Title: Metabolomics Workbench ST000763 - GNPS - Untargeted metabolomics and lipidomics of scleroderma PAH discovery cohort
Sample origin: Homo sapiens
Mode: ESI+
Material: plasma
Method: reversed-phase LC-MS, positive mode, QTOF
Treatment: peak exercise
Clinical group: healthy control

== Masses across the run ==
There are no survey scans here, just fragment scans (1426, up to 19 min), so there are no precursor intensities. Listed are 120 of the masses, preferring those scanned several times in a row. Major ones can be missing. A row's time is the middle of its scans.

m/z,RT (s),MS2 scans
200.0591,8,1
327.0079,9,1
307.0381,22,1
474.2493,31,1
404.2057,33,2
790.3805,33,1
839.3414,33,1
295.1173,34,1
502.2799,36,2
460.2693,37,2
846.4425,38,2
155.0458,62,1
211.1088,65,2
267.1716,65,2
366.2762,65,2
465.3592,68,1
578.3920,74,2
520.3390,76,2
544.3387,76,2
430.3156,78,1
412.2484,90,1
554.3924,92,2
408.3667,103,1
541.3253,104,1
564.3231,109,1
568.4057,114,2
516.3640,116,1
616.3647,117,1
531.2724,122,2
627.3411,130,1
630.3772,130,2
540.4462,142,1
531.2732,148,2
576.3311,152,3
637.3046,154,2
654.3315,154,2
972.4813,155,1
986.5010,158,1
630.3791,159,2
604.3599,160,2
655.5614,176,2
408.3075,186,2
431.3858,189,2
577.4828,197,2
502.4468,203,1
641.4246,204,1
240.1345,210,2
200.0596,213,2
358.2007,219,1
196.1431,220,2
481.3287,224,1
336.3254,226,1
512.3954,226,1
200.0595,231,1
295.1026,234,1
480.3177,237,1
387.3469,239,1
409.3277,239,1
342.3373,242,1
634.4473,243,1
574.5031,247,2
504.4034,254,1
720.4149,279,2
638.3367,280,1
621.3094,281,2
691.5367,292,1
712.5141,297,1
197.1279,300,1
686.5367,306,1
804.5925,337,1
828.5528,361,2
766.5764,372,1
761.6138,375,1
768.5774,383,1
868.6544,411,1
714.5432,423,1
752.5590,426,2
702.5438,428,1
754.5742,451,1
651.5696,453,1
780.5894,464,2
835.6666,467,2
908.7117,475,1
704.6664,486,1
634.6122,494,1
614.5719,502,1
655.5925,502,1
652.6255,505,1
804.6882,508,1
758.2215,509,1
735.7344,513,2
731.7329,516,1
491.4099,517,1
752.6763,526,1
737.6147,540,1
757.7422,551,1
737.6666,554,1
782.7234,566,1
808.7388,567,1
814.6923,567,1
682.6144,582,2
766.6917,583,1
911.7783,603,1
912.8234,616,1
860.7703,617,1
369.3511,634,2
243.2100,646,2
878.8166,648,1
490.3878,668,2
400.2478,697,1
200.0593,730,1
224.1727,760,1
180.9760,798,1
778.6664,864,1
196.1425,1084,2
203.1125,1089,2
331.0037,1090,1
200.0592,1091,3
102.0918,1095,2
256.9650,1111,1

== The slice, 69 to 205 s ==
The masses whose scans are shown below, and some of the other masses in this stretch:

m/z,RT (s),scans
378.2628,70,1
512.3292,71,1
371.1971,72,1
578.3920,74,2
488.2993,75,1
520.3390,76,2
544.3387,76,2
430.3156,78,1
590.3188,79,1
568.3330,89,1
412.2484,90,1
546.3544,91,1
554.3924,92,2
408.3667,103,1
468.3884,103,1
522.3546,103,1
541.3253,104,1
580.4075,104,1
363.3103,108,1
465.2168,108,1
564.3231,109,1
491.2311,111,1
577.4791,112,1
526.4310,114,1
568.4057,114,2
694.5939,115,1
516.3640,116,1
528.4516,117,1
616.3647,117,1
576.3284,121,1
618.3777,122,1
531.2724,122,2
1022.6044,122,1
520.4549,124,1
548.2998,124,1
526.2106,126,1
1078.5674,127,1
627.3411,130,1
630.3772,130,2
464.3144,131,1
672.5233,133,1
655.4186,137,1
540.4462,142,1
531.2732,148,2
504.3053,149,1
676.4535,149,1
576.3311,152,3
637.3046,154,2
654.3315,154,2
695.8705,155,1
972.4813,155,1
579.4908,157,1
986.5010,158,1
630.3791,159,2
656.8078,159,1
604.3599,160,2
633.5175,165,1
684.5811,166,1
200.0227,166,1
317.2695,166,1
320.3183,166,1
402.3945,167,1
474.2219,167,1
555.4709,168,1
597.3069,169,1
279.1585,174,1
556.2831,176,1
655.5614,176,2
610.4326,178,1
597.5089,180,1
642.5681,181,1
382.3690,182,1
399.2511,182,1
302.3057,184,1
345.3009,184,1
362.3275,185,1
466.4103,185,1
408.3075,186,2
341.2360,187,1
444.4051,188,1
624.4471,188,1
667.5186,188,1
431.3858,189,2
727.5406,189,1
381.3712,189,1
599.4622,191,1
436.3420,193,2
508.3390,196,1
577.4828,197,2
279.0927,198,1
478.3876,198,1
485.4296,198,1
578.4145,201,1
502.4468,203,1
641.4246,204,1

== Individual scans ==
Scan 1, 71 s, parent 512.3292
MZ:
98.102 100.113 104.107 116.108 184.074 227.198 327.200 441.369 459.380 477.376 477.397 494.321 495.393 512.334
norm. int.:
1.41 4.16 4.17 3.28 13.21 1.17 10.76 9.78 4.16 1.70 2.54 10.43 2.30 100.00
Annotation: Precursor loses H2O to 494.321. By mass alone: 116.108 C6H14NO+, 104.107 C5H14NO+. Possible markers: 104.107 (choline).

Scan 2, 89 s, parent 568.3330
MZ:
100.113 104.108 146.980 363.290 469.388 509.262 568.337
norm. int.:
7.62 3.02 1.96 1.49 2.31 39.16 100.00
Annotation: Likely formula C28H52NO7P ([M+Na]+, ion C28H52NNaO7P+). (p = 0.86).
Peak assignments:
568.337 C28H52NNaO7P+ precursor
509.262 C25H43NaO7P+
104.108 C5H14NO+
100.113 C6H14N+

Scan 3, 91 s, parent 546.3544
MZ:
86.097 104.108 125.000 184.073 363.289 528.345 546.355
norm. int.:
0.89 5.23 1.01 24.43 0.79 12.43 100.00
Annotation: Comes out with scan 2, and together they fit one molecule, C28H52NO7P, as [M+Na]+ there and [M+H]+ here. lysophosphatidylcholine; LPC 20:3; C28H52NO7P; [M+H]+.
Peak assignments:
546.355 C28H53NO7P+ precursor
528.345 C28H51NO6P+
184.073 C5H15NO4P+
125.000 C2H6O4P+
104.108 C5H14NO+

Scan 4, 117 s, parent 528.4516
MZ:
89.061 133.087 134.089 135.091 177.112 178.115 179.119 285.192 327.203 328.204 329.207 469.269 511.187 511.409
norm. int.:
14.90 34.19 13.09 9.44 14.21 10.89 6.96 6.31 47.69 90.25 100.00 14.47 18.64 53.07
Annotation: By mass alone: 135.091 C8H11N2+, 133.087 C6H13O3+. Possible markers: 133.087 (polyethylene glycol unit).

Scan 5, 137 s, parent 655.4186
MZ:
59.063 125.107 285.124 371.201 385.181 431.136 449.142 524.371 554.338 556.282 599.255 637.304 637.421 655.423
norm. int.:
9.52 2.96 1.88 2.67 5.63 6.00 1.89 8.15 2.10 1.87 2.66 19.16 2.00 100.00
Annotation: By mass alone: 125.107 C7H13N2+.

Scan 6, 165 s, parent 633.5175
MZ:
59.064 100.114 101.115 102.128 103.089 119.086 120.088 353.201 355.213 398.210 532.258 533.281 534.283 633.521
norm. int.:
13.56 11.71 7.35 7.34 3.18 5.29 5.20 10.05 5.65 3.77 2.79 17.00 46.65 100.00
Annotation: By mass alone: 119.086 C9H11+, 102.128 C6H16N+.

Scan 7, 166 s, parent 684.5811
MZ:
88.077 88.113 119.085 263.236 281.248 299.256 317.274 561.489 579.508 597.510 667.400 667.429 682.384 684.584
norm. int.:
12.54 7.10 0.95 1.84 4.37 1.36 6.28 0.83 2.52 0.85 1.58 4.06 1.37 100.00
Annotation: By mass alone: 119.085 C9H11+, 88.113 C5H14N+.

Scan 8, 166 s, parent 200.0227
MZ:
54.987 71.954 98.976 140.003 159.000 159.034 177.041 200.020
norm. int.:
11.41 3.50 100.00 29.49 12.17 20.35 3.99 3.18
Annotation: Likely calcium adduct ion: CaC6H10NO4+. (p = 0.80)

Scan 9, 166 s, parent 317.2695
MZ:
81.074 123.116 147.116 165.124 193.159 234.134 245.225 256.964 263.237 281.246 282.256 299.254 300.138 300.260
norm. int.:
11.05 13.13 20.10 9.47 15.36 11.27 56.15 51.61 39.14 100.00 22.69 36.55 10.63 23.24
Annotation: Ion formula C18H37O4+; adduct and structure open.

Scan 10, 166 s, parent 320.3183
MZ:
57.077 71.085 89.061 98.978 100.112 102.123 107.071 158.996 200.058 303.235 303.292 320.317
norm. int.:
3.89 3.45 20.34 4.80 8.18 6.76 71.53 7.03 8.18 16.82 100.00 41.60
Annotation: Precursor loses NH3 to 303.292. By mass alone: 107.071 C4H11O3+, 100.112 C6H14N+.

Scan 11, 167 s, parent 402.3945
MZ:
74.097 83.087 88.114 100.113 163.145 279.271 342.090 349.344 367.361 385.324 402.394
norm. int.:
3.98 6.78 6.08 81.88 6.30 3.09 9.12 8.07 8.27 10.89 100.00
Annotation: Best ion formula, uncertain: C24H52NO3+. A better scan would help confirm this. (p = 0.77).
Structure candidates, most likely first:
11% 24-hydroxytetracosanoate, O=C(O)CCCCCCCCCCCCCCCCCCCCCCCO as [M+NH4]+
11% CC(C)CN(C)COC(C)CC(OC(C)(C)CCOC(C)C(C)C)C(C)(C)C as [M+H]+
5% 5-hydroxytetracosanoic acid, CCCCCCCCCCCCCCCCCCCC(O)CCCC(=O)O as [M+NH4]+
3% hydroxytetracosanoate, CCCCCCCCCCCCCCCCCCCCCCC(O)C(=O)O as [M+NH4]+
70% not listed
Peak assignments:
402.394 C24H52NO3+ precursor
100.113 C6H14N+
74.097 C4H12N+

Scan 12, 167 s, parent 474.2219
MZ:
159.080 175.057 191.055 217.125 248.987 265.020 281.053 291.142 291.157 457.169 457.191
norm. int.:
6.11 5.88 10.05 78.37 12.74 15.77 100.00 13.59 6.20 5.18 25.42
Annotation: Reads as siloxane background ion. (p = 0.95)

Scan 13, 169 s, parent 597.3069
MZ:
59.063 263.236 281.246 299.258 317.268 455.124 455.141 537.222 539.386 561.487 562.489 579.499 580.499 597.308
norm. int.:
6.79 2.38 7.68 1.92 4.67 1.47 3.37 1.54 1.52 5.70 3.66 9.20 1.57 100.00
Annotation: No confident match or formula.

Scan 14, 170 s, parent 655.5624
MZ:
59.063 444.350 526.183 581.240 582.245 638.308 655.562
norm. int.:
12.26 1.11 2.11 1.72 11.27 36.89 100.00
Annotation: Best ion formula, uncertain: C38H75N2O6+. Another ion of the same compound would help confirm this.

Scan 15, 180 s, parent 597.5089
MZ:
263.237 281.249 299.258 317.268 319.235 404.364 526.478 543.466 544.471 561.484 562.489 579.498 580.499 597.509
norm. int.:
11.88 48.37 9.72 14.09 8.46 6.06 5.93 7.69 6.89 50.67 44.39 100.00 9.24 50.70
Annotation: Best ion formula, uncertain: C36H69O6+. (p = 0.64).
Peak assignments:
597.509 C36H69O6+ precursor
579.498 C36H67O5+
317.268 C18H37O4+
299.258 C18H35O3+
281.249 C18H33O2+
263.237 C18H31O+

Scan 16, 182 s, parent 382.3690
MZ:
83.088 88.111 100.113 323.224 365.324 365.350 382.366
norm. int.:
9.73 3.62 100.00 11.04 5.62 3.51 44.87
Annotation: Best ion formula, uncertain: C24H48NO2+. A better scan would help confirm this. (p = 0.73).
Peak assignments:
382.366 C24H48NO2+ precursor
100.113 C6H14N+

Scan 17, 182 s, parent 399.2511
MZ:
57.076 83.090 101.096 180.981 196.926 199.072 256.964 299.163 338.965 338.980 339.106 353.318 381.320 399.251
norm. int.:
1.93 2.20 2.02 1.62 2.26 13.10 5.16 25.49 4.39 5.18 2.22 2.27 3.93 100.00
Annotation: Likely Tri(butoxyethyl)phosphate, CCCCOCCOP(=O)(OCCOCCCC)OCCOCCCC (C18H39O7P, [M+H]+). (p = 0.75).
Structure candidates for C18H39O7P [M+H]+, most likely first:
75% Tri(butoxyethyl)phosphate, CCCCOCCOP(=O)(OCCOCCCC)OCCOCCCC
25% not listed
Peak assignments:
399.251 C18H40O7P+ precursor
299.163 C12H28O6P+ (piece *OP(=O)(OCCOCCCC)OCCOCCCC)
199.072 C6H16O5P+
101.096 C6H13O+ (piece *CCOCCCC)

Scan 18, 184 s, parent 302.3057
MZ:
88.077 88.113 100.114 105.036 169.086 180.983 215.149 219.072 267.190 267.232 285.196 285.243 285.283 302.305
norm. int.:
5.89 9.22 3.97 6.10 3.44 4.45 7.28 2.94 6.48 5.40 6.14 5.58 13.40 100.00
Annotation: Best ion formula, uncertain: C18H40NO2+.

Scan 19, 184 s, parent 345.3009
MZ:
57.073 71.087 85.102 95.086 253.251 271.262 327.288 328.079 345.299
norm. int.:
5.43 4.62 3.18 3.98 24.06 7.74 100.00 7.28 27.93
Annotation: Likely formula C20H40O4 ([M+H]+, ion C20H41O4+). A better scan would help confirm this. (p = 0.79).
Peak assignments:
345.299 C20H41O4+ precursor
327.288 C20H39O3+
271.262 C17H35O2+

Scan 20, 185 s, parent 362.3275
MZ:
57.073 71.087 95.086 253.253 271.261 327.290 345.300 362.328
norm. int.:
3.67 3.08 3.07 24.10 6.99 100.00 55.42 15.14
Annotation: Comes out with scan 19, and the two masses fit one molecule, C20H40O4, as [M+H]+ there and [M+NH4]+ here. Probably MG 17:0, C20H40O4, as [M+NH4]+. (p = 0.83).
Peak assignments:
362.328 C20H44NO4+ precursor
345.300 C20H41O4+
327.290 C20H39O3+
253.253 C17H33O+

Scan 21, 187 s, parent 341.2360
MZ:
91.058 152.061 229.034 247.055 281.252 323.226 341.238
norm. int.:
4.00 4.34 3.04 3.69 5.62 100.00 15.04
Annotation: Likely calcium adduct ion: CaC18H37O3+. (p = 0.53)

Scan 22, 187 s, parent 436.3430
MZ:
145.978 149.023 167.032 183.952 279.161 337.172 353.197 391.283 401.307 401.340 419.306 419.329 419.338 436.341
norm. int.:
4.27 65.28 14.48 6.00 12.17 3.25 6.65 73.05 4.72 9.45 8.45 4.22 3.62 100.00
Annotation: Best ion formula, uncertain: C26H46NO4+. A better scan would help confirm this. (p = 0.83).
Structure candidates for C26H42O4 [M+NH4]+, most likely first:
8% Diisononyl phthalate, CC(C)CCCCCCOC(=O)c1ccccc1C(=O)OCCCCCCC(C)C
5% Octyl decyl phthalate, CCCCCCCCCCOC(=O)c1ccccc1C(=O)OCCCCCCCC
4% Dinonyl phthalate, CCCCCCCCCOC(=O)c1ccccc1C(=O)OCCCCCCCCC
3% 2-(16-methylheptadecan-7-yloxycarbonyl)benzoic acid, CCCCCCC(CCCCCCCCC(C)C)OC(=O)c1ccccc1C(=O)O
80% not listed
Peak assignments:
436.341 C26H46NO4+ precursor
401.307 C26H41O3+
391.283 C24H39O4+
149.023 C8H5O3+

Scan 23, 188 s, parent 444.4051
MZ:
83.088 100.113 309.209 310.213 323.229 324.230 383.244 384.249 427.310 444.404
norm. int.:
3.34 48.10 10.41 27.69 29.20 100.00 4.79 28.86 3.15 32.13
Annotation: Best ion formula, uncertain: C26H54NO4+. The call may need more than this one scan. Some main peaks are unassigned, so the spectrum may be mixed.

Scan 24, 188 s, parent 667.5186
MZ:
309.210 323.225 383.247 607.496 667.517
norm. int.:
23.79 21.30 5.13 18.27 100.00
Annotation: Precursor loses C2H4O2 to 607.496. Tentative formulas, best first: C45H67N2O2+ 0.11.

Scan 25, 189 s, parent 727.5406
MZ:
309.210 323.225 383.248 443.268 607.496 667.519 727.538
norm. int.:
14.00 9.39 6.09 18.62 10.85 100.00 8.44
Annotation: Precursor loses C2H4O2 to 667.519. Tentative formulas, best first: C38H81O8P2+ 0.11.

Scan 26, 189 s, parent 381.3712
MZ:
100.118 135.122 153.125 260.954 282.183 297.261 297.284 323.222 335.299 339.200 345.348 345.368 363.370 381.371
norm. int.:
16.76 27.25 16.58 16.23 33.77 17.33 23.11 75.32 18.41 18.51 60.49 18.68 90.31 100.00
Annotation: No confident match or formula.

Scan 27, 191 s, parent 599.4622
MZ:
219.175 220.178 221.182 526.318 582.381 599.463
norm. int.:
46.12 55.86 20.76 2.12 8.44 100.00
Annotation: Best ion formula, uncertain: C36H64NaO5+. Another ion of the same compound would help confirm this.

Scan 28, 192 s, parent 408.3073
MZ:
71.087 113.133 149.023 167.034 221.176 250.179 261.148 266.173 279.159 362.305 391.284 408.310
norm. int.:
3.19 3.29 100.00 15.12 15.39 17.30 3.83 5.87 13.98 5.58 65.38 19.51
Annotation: Likely formula C24H38O4 ([M+NH4]+, ion C24H42NO4+). (p = 0.87).
Peak assignments:
408.310 C24H42NO4+ precursor
391.284 C24H39O4+
362.305 C23H40NO2+
279.159 C16H23O4+
221.176 C11H25O4+
167.034 C8H7O4+
149.023 C8H5O3+

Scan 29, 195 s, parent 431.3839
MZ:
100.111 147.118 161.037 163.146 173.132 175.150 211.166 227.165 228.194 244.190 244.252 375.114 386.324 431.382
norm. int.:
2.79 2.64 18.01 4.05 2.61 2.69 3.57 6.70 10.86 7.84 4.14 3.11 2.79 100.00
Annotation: By mass alone: 100.111 C6H14N+.

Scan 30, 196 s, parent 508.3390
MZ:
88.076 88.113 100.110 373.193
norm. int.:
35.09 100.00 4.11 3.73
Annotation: By mass alone: 88.113 C5H14N+, 88.076 C4H10NO+. Tentative formulas, best first: C25H51NO7P+ 0.36.

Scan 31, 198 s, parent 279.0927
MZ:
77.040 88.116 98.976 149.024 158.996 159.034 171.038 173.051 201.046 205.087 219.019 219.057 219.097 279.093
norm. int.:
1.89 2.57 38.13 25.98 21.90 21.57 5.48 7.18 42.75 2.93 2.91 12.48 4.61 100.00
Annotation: [M+H]+ of C18H15OP: Triphenylphosphine oxide, O=P(c1ccccc1)(c1ccccc1)c1ccccc1, or an isomer much like it.

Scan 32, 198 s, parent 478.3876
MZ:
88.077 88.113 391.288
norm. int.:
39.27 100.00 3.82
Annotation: Ion formula C29H52NO4+; adduct and structure open. A better scan would help confirm this.

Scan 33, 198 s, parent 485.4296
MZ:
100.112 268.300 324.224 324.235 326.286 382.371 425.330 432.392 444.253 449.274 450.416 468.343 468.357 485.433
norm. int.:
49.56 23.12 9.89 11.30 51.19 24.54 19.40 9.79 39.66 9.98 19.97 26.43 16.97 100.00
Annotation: Best ion formula, uncertain: C28H57N2O4+. A better scan would help confirm this.

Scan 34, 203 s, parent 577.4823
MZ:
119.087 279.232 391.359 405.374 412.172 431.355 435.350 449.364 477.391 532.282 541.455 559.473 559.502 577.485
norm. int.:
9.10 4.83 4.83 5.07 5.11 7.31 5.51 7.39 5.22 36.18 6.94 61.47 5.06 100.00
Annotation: Likely formula C36H64O5 ([M+H]+, ion C36H65O5+). A better scan would help confirm this. (p = 0.71).
Peak assignments:
577.485 C36H65O5+ precursor
559.473 C36H63O4+
477.391 C30H53O4+
449.364 C28H49O4+
405.374 C27H49O2+
391.359 C26H47O2+
279.232 C18H31O2+

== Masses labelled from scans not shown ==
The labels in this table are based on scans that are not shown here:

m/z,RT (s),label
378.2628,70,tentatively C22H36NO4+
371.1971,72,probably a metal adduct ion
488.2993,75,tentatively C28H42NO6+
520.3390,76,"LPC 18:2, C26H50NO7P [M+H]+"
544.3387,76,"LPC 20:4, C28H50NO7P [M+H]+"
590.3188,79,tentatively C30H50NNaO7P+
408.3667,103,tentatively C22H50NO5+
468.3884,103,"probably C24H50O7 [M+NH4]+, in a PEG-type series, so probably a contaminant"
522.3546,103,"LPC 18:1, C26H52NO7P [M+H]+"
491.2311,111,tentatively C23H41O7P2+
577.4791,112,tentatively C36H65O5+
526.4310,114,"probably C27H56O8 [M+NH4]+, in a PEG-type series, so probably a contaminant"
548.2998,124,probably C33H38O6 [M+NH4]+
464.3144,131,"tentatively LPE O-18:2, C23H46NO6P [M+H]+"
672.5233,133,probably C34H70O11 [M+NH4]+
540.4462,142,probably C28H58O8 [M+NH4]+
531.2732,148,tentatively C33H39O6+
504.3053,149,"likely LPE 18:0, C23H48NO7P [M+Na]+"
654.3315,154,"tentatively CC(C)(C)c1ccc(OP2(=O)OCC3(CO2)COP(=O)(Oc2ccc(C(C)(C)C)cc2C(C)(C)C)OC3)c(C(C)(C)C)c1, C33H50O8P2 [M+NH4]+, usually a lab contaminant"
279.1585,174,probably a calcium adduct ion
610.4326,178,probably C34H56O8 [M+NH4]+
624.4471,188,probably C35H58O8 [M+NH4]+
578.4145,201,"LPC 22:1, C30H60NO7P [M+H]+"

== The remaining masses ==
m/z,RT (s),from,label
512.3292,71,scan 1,not assigned
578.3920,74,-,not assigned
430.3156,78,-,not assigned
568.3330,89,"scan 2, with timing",probably [M+Na]+ of the molecule that gives 546.3544 (LPC 20:3)
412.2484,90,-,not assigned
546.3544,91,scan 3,"LPC 20:3, C28H52NO7P [M+H]+"
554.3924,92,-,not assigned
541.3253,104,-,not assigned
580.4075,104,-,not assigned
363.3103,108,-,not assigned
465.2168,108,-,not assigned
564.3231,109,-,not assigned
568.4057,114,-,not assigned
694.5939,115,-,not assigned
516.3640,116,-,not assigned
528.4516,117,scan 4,not assigned
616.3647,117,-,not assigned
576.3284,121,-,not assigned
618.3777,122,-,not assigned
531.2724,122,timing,probably [M+H]+ of the molecule that gives 548.2998 (C33H38O6)
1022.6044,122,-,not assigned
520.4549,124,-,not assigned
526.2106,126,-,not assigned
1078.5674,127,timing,probably [2M+NH4]+ of the molecule that gives 548.2998 (C33H38O6)
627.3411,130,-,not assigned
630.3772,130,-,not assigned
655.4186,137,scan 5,not assigned
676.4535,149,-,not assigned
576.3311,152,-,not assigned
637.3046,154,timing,"probably [M+H]+ of the molecule that gives 654.3315 (C33H50O8P2), usually a lab contaminant"
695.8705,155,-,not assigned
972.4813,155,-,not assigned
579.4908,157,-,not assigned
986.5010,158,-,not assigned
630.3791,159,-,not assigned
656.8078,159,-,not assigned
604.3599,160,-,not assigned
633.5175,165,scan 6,not assigned
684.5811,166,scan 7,not assigned
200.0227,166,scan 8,probably a calcium adduct ion
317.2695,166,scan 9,probably C18H37O4+
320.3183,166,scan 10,not assigned
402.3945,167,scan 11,tentatively C24H52NO3+
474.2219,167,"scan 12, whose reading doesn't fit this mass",not assigned
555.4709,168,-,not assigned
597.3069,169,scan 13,not assigned
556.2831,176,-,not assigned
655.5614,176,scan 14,tentatively C38H75N2O6+
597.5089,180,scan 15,tentatively C36H69O6+
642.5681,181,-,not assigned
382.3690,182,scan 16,tentatively C24H48NO2+
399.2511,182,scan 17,"likely Tri(butoxyethyl)phosphate, C18H39O7P [M+H]+, usually a lab contaminant"
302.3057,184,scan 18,tentatively C18H40NO2+
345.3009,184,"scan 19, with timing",probably [M+H]+ of the molecule that gives 362.3275 (likely MG 17:0)
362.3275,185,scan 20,"likely MG 17:0, C20H40O4 [M+NH4]+"
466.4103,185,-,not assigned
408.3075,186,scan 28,probably C24H38O4 [M+NH4]+
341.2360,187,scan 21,probably a calcium adduct ion
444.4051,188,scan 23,tentatively C26H54NO4+ (the spectrum may be mixed)
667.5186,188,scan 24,not assigned
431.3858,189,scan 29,not assigned
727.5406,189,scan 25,not assigned
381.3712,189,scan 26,not assigned
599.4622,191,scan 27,tentatively C36H64NaO5+
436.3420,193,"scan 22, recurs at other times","tentatively C26H46NO4+ (perhaps background, or a peak's tail)"
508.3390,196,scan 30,not assigned
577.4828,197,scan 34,probably C36H64O5 [M+H]+
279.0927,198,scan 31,"likely Triphenylphosphine oxide or an isomer, C18H15OP [M+H]+, usually a lab contaminant"
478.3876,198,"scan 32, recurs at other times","probably C29H52NO4+ (perhaps background, or a peak's tail)"
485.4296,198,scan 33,tentatively C28H57N2O4+
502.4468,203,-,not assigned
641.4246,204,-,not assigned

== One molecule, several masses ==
- At 91 s, 2 masses probably come from one molecule, LPC 20:3 (C28H52NO7P): 546.3544 [M+H]+ and 568.3330 [M+Na]+.
- At 124 s, 3 masses probably come from one molecule, C33H38O6: 548.2998 [M+NH4]+, 531.2724 [M+H]+ and 1078.5674 [2M+NH4]+.
- At 154 s, 2 masses probably come from one molecule, tentatively CC(C)(C)c1ccc(OP2(=O)OCC3(CO2)COP(=O)(Oc2ccc(C(C)(C)C)cc2C(C)(C)C)OC3)c(C(C)(C)C)c1 (C33H50O8P2), usually a lab contaminant: 654.3315 [M+NH4]+ and 637.3046 [M+H]+.
- At 185 s, 2 masses probably come from one molecule, likely MG 17:0 (C20H40O4): 362.3275 [M+NH4]+ and 345.3009 [M+H]+.